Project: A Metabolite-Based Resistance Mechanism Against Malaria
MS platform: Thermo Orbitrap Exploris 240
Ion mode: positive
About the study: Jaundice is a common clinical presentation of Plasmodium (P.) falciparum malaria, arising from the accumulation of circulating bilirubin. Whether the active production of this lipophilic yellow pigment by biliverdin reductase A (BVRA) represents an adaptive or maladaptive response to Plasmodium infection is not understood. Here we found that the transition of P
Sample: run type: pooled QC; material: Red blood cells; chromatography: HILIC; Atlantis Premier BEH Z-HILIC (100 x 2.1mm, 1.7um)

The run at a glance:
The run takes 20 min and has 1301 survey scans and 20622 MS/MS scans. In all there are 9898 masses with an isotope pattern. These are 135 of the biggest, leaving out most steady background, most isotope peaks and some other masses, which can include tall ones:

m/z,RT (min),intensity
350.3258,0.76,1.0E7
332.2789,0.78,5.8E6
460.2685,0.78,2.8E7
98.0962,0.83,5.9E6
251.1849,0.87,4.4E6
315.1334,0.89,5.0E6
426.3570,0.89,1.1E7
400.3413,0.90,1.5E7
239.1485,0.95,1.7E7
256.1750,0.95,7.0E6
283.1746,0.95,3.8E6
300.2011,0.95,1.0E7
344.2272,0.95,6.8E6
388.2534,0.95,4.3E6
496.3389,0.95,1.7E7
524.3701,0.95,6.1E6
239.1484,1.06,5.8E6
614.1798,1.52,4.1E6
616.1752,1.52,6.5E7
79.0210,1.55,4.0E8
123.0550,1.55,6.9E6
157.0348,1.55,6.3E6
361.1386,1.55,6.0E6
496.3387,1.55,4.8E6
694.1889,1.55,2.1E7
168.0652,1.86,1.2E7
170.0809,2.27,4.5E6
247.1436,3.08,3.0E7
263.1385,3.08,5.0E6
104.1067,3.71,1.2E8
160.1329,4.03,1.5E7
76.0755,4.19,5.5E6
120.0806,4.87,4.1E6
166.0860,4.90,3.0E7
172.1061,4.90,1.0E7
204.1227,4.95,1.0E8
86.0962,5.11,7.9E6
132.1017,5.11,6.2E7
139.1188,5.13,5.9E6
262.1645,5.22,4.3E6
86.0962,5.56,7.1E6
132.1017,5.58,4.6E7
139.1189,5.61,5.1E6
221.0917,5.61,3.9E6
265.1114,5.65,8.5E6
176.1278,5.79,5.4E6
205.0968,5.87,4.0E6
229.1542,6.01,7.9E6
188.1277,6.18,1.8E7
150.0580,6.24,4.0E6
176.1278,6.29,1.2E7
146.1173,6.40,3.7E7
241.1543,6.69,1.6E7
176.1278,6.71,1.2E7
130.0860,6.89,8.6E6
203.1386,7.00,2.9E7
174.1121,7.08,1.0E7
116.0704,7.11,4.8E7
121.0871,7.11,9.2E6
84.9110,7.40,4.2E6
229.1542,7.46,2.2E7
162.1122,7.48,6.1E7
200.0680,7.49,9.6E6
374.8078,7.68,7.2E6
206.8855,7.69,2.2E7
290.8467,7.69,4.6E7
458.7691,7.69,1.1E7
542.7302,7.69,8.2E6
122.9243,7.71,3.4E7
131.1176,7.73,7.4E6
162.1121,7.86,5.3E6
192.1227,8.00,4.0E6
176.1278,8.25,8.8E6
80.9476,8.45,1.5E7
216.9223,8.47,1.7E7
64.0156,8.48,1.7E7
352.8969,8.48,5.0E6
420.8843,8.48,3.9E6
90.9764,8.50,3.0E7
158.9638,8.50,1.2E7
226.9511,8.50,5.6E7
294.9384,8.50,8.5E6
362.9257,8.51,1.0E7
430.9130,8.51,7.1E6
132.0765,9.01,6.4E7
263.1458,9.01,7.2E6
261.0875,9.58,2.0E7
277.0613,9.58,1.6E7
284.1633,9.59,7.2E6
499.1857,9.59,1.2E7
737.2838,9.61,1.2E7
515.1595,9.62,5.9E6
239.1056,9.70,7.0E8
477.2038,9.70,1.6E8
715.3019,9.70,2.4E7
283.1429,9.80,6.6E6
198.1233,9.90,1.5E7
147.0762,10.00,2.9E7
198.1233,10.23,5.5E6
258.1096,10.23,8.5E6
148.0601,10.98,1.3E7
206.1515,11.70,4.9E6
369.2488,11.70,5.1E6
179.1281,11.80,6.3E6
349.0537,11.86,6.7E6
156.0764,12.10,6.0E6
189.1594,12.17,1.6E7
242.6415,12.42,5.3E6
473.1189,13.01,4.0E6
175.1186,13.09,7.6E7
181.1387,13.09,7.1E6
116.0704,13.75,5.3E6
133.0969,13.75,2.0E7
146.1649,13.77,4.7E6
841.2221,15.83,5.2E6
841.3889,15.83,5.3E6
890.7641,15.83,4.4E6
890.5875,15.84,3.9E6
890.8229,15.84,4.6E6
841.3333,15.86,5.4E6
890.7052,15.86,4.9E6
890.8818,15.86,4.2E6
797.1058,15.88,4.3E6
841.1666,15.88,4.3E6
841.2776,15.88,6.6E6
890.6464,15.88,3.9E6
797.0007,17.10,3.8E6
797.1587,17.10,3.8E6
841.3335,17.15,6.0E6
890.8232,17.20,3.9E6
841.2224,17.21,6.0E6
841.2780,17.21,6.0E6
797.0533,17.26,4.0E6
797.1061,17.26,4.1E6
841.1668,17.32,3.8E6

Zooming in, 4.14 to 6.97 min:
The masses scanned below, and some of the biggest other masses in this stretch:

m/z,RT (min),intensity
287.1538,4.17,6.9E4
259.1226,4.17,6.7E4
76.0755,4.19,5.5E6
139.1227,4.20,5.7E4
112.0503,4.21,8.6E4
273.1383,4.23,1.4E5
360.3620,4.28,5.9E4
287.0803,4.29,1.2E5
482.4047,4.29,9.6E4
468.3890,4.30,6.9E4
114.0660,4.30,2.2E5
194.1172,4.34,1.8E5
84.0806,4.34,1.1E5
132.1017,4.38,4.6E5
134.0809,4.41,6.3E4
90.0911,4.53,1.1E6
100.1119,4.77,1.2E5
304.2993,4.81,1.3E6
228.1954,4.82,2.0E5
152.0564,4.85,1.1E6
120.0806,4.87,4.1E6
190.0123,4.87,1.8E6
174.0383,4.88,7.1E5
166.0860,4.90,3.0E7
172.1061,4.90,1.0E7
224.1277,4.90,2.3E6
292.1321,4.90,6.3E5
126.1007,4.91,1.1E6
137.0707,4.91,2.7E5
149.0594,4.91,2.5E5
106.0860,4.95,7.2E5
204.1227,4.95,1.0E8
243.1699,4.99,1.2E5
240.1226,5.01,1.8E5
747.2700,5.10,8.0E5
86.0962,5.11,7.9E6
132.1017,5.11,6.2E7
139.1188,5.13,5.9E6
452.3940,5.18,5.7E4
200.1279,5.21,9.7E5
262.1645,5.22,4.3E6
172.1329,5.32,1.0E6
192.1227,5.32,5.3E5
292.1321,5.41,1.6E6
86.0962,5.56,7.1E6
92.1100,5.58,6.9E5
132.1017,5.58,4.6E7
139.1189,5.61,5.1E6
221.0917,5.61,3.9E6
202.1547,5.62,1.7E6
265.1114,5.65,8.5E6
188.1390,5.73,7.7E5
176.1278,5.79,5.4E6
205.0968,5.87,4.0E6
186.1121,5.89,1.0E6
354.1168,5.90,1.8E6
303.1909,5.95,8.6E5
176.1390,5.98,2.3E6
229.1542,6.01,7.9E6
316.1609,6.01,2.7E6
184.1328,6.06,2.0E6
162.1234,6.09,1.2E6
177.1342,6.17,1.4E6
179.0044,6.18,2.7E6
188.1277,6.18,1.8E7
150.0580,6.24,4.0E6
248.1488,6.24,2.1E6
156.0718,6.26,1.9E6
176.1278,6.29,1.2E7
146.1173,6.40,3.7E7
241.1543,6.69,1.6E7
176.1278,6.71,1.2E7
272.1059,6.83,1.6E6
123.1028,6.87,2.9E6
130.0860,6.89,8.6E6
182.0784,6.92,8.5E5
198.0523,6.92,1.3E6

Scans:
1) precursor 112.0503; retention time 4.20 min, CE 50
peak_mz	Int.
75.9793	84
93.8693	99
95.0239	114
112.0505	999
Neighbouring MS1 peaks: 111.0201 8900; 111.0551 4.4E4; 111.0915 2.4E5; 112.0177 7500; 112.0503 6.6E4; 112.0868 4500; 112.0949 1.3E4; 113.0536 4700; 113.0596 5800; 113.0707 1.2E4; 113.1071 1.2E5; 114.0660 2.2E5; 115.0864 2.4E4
Neutral losses: NH3 to 95.0239. C4H6N3O+; most likely C4H5N3O as [M+H]+. No structure assigned.

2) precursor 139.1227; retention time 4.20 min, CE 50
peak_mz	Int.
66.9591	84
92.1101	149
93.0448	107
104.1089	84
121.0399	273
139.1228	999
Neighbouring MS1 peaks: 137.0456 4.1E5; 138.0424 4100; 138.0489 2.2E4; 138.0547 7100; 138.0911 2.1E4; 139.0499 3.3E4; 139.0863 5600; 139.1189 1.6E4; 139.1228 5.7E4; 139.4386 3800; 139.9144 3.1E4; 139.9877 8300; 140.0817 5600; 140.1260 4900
Best ion formula, uncertain: C8H15N2+. The spectrum may be mixed.

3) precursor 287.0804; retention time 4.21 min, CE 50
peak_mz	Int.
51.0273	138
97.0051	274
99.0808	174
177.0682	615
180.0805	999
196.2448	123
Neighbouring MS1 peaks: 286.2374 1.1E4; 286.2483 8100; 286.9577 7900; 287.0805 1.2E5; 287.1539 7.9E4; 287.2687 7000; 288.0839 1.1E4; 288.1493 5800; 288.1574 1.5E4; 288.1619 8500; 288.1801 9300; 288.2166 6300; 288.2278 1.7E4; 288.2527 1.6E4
Best ion formula, uncertain: C9H21O6P2+. A better scan would help confirm this. Much of the strong signal is not assigned to this ion.

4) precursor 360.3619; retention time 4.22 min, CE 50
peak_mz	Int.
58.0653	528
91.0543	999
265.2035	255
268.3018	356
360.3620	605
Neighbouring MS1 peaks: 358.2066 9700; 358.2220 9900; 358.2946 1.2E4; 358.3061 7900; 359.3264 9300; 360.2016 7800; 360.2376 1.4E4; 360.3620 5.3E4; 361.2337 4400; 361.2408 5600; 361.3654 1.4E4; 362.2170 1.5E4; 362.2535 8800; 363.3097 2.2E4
Tentatively Cetalkonium, CCCCCCCCCCCCCCCC[N+](C)(C)Cc1ccccc1 or a related isomer (C25H46N, [M]+). Likely class: Benzene and substituted derivatives.

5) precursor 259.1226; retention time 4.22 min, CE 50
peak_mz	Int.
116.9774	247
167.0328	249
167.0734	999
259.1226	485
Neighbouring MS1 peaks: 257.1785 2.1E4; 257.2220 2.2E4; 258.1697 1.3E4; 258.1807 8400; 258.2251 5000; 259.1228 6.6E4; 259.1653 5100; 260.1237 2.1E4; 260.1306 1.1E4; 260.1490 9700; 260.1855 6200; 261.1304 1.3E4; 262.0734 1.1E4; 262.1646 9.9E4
Best ion formula, uncertain: C18H15N2+. A better scan would help confirm this.

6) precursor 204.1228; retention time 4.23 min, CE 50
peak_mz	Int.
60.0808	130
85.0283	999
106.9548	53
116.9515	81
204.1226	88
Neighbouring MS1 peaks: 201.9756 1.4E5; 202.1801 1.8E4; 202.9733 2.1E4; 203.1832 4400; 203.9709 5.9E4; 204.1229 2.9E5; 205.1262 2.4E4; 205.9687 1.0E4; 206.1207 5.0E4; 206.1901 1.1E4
Fragments: 85.0283 C4H5O2+, 60.0808 C3H10N+. Tentatively Acetylcarnitine, CC(=O)OC(CC(=O)O)C[N+](C)(C)C or a related isomer (C9H18NO4, [M]+).

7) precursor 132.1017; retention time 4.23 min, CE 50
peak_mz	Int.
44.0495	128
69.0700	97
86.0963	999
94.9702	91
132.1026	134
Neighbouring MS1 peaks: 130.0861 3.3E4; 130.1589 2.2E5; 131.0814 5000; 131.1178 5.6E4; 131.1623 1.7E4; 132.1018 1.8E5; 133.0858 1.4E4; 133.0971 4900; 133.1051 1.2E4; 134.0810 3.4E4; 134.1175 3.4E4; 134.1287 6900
Neutral losses: CH2O2 to 86.0963. Likely Leucine, CC(C)CC(N)C(=O)O or a close isomer (C6H13NO2, [M+H]+). Likely class: Carboxylic acids and derivatives.

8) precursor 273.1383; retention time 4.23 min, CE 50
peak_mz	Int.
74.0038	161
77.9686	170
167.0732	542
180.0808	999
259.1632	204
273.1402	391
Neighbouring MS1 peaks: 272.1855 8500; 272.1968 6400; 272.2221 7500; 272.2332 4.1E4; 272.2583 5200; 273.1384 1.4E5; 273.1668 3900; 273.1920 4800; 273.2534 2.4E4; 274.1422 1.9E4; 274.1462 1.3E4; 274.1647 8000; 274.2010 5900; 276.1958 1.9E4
The ion is C19H17N2+. A better scan would help confirm this.
Chance of each structure for C19H16N2 [M+H]+:
- 9-(2-pyridin-2-ylethyl)carbazole, c1ccc(CCn2c3ccccc3c3ccccc32)nc1, p=7%
- 9-(2-pyridin-4-ylethyl)carbazole, c1ccc2c(c1)c1ccccc1n2CCc1ccncc1, p=5%
- other, p=88%

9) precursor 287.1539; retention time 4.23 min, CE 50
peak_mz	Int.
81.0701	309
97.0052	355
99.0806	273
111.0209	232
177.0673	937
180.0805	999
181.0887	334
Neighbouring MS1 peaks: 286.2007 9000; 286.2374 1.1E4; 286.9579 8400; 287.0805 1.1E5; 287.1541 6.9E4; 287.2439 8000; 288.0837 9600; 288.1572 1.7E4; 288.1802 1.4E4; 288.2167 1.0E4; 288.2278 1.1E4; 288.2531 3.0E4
Fragments with one fitting formula: 99.0806 C6H11O+, 81.0701 C6H9+. No formula scored well. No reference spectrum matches. The spectrum may be mixed.

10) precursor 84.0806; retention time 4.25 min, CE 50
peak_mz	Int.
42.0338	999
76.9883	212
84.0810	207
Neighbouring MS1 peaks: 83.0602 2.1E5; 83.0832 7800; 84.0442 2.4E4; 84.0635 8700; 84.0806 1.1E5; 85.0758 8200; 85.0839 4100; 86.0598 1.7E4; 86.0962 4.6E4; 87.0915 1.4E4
Neutral losses: C3H6 to 42.0338. The ion is C5H10N+. A better scan would help confirm this.
Chance of each structure for C5H9N [M+H]+:
- Pentanenitrile, CCCCC#N, p=13%
- other, p=87%

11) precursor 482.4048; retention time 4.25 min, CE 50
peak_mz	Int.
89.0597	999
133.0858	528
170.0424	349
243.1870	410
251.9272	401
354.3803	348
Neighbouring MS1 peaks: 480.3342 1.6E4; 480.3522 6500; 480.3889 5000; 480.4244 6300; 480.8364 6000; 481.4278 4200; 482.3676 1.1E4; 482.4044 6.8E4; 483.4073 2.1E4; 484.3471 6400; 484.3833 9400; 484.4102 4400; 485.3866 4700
C25H56NO7+; most likely C25H52O7 as [M+NH4]+. No structure assigned. A better scan would help confirm this.
Chance of each structure for C25H52O7 [M+NH4]+:
- CCCCCCCCCCCCCOCCOCCOCCOCCOCCOCCO, p=23%
- CC(C)CCCCCCCCCCOCCOCCOCCOCCOCCOCCO, p=4%
- other, p=73%

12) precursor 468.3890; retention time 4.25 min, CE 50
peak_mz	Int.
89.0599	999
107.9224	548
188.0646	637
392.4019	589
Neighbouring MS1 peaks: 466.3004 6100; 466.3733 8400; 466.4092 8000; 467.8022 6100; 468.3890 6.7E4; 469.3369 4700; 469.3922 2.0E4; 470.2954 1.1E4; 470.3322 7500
The ion is C24H54NO7+. A better scan would help confirm this. Much of the strong signal is not assigned to this ion.

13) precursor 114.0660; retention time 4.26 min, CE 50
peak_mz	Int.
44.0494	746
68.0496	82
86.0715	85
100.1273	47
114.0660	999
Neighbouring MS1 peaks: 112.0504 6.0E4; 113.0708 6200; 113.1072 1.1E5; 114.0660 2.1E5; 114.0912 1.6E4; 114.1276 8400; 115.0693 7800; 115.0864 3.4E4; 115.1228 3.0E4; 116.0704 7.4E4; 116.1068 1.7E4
Neutral losses: CO to 86.0715. Assigned product ions: 86.0715 C3H8N3+, 44.0494 C2H6N+. [M+H]+ of C4H7N3O, probably Creatinine, CN1CC(=O)NC1=N.
Chance of each structure for C4H7N3O [M+H]+:
- Creatinine, CN1CC(=O)NC1=N, p=85%
- other, p=15%

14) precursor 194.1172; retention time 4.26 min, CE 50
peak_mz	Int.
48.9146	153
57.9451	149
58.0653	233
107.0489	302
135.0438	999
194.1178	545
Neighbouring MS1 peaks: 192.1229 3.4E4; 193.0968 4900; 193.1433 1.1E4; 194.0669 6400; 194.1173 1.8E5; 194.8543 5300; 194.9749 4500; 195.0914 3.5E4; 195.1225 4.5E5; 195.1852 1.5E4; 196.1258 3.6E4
Neutral losses: C3H9N to 135.0438. Fragments with one fitting formula: 107.0489 C7H7O+, 58.0653 C3H8N+. No formula scored well. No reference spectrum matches.

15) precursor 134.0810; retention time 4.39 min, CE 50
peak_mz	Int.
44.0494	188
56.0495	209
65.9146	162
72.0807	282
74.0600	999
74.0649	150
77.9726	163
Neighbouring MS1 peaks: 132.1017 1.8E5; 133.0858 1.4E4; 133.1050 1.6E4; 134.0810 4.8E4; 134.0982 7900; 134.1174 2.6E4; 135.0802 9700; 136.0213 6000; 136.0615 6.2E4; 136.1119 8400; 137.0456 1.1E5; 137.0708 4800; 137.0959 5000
Assigned product ions: 74.0600 C3H8NO+, 72.0807 C4H10N+, 56.0495 C3H6N+, 44.0494 C2H6N+. C5H12NO3+; most likely C5H11NO3 as [M+H]+. No structure assigned. Likely class: Carboxylic acids and derivatives.

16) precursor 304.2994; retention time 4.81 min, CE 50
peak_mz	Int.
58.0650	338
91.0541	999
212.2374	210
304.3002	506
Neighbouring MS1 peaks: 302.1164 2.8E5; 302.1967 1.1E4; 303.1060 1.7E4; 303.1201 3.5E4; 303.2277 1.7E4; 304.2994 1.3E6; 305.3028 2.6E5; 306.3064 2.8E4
Fragments: 212.2374 C14H30N+, 91.0541 C7H7+, 58.0650 C3H8N+. Benzododecinium, CCCCCCCCCCCC[N+](C)(C)Cc1ccccc1 or a close isomer (C21H38N, [M]+). Likely class: Benzene and substituted derivatives.

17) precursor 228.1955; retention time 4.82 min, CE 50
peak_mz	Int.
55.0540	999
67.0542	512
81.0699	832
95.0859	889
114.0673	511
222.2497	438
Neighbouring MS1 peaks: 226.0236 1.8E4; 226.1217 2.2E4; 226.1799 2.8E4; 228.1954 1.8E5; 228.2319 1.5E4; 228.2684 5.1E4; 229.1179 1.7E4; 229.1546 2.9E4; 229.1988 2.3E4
Assigned product ions: 95.0859 C7H11+, 81.0699 C6H9+, 67.0542 C5H7+, 55.0540 C4H7+. The ion is C13H26NO2+.

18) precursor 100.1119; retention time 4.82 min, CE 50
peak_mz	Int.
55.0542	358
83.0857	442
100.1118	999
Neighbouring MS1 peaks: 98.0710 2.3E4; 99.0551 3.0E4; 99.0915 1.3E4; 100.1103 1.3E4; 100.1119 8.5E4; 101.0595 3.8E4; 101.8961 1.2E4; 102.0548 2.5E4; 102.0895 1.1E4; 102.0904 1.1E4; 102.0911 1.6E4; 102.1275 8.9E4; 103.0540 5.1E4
Fragments: 83.0857 C6H11+, 55.0542 C4H7+. The ion is C6H14N+.

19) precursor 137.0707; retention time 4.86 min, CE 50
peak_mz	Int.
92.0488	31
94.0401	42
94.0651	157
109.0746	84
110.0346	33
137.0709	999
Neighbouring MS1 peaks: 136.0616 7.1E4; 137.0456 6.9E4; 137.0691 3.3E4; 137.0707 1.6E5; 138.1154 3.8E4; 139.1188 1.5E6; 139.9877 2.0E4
The ion is C7H9N2O+.

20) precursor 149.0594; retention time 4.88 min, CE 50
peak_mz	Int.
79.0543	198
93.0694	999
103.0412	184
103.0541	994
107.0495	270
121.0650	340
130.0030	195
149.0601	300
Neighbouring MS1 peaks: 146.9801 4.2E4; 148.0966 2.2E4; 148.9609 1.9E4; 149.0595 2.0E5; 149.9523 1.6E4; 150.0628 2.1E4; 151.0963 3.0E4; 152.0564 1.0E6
The ion is C9H9O2+.

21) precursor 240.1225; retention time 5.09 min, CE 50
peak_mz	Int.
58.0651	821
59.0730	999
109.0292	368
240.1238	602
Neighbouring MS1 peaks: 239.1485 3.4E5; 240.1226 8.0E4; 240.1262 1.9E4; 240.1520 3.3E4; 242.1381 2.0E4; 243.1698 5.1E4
The ion is C12H18NO4+.

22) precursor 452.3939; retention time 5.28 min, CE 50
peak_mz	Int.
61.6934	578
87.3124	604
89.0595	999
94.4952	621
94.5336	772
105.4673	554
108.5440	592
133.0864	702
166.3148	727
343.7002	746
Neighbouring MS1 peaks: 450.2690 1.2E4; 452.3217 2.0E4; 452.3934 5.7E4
Best ion formula, uncertain: C24H54NO6+. Much of the strong signal is not assigned to this ion.

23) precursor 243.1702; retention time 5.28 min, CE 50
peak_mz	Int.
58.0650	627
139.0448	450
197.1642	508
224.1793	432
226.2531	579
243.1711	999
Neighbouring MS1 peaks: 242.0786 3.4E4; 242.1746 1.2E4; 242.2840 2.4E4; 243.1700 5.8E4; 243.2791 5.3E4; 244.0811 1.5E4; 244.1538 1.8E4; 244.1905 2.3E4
Neutral losses: CH2O2 to 197.1642. Best ion formula, uncertain: C12H23N2O3+. A better scan would help confirm this.

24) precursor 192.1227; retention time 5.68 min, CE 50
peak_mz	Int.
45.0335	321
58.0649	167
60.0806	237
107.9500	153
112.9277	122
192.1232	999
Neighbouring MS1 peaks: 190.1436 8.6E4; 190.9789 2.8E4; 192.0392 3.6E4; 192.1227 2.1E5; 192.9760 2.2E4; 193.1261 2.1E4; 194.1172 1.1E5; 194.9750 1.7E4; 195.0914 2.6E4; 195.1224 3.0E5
Neutral losses: C5H8O4 to 60.0806. C8H18NO4+; most likely C8H17NO4 as [M+H]+. No structure assigned.

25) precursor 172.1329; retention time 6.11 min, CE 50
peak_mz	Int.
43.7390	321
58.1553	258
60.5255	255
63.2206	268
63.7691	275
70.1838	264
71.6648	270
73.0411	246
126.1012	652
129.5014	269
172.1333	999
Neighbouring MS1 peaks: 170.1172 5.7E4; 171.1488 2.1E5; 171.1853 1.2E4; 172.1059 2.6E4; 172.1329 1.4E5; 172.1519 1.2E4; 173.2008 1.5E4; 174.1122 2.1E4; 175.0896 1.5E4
The ion is C9H18NO2+. A better scan would help confirm this. Much of the strong signal is not assigned to this ion.

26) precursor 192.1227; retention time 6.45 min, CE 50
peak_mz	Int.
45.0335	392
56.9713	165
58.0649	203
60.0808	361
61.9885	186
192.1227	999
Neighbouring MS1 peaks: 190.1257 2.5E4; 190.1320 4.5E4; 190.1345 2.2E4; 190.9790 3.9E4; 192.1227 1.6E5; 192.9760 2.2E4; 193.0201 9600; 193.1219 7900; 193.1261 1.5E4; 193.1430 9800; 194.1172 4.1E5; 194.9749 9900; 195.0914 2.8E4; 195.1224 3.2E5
Neutral losses: C5H8O4 to 60.0808. C8H18NO4+; most likely C8H17NO4 as [M+H]+. No structure assigned.

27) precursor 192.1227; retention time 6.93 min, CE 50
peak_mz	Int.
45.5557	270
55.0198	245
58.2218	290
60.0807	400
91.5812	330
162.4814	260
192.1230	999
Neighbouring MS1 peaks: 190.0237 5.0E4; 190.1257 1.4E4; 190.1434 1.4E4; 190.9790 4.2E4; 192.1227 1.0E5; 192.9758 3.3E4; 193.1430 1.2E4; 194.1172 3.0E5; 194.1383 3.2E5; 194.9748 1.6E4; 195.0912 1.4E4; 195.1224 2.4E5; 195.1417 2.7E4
Neutral losses: C5H8O4 to 60.0807. The ion is C8H18NO4+.

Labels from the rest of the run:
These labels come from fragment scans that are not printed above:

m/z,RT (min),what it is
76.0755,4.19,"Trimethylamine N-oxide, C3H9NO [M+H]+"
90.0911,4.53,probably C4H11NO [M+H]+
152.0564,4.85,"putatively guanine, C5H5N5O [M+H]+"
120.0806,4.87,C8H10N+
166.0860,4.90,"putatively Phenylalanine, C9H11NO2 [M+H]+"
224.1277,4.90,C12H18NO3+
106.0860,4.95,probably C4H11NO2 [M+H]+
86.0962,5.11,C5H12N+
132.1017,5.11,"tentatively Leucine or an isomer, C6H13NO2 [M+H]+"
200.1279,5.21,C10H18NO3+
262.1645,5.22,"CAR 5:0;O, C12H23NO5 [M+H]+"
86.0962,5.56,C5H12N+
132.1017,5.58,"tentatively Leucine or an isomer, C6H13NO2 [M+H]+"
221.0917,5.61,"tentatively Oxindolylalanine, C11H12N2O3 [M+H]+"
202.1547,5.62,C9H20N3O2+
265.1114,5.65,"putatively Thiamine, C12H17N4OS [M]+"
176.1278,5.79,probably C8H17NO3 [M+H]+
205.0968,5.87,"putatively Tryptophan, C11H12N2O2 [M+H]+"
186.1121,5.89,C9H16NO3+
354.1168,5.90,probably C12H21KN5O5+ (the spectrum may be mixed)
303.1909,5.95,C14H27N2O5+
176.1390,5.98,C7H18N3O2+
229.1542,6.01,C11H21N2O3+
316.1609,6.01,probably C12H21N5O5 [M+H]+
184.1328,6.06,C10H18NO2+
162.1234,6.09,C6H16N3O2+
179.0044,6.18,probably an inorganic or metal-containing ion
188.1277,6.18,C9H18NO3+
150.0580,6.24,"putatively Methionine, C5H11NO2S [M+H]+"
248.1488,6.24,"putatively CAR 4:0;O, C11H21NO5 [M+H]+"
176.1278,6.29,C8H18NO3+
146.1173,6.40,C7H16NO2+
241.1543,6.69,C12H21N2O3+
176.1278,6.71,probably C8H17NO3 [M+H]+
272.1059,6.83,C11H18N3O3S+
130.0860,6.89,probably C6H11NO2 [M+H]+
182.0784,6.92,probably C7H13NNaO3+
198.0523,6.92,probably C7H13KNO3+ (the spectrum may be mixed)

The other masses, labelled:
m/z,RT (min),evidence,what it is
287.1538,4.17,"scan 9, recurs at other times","unlabelled (perhaps background, or a peak's tail)"
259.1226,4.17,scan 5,tentatively C18H15N2+
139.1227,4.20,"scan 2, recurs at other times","tentatively C8H15N2+ (the spectrum may be mixed) (perhaps background, or a peak's tail)"
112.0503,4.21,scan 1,probably C4H5N3O [M+H]+
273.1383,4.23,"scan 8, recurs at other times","probably C19H17N2+ (perhaps background, or a peak's tail)"
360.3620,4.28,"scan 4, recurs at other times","tentatively Cetalkonium or an isomer, C25H46N [M]+, usually a lab contaminant (perhaps background, or a peak's tail)"
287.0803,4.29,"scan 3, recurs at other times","tentatively C9H21O6P2+ (the spectrum may be mixed) (perhaps background, or a peak's tail)"
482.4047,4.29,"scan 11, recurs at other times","probably C25H52O7 [M+NH4]+ (perhaps background, or a peak's tail)"
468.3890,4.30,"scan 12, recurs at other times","probably C24H54NO7+ (the spectrum may be mixed) (perhaps background, or a peak's tail)"
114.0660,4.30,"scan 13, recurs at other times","likely Creatinine, C4H7N3O [M+H]+ (perhaps background, or a peak's tail)"
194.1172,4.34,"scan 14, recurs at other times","unlabelled (perhaps background, or a peak's tail)"
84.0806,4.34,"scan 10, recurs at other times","probably C5H10N+ (perhaps background, or a peak's tail)"
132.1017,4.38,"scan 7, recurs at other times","likely Leucine or an isomer, C6H13NO2 [M+H]+ (perhaps background, or a peak's tail)"
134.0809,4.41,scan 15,probably C5H11NO3 [M+H]+
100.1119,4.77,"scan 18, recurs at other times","C6H14N+ (perhaps background, or a peak's tail)"
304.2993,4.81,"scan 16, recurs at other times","Benzododecinium or an isomer, C21H38N [M]+, usually a lab contaminant (perhaps background, or a peak's tail)"
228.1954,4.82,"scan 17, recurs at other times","C13H26NO2+ (perhaps background, or a peak's tail)"
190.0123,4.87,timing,probably [M+K]+ of the molecule that gives 152.0564 (putatively guanine)
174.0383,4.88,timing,probably [M+Na]+ of the molecule that gives 152.0564 (putatively guanine)
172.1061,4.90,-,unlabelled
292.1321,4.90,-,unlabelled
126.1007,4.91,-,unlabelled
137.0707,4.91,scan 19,C7H9N2O+
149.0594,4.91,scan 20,C9H9O2+
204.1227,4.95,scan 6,"tentatively Acetylcarnitine or an isomer, C9H18NO4 [M]+"
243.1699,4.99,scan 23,tentatively C12H23N2O3+
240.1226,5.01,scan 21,C12H18NO4+
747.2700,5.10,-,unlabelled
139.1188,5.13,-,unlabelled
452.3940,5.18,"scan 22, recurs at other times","tentatively C24H54NO6+ (the spectrum may be mixed) (perhaps background, or a peak's tail)"
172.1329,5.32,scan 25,probably C9H18NO2+ (the spectrum may be mixed)
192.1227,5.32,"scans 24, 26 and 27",probably C8H17NO4 [M+H]+
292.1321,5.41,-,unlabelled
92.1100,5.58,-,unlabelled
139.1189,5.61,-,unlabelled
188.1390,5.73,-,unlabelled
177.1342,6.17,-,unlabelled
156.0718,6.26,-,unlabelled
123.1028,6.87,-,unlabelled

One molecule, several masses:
- At 4.85 min, 3 masses probably come from one molecule, putatively guanine (C5H5N5O): 152.0564 [M+H]+, 174.0383 [M+Na]+ and 190.0123 [M+K]+.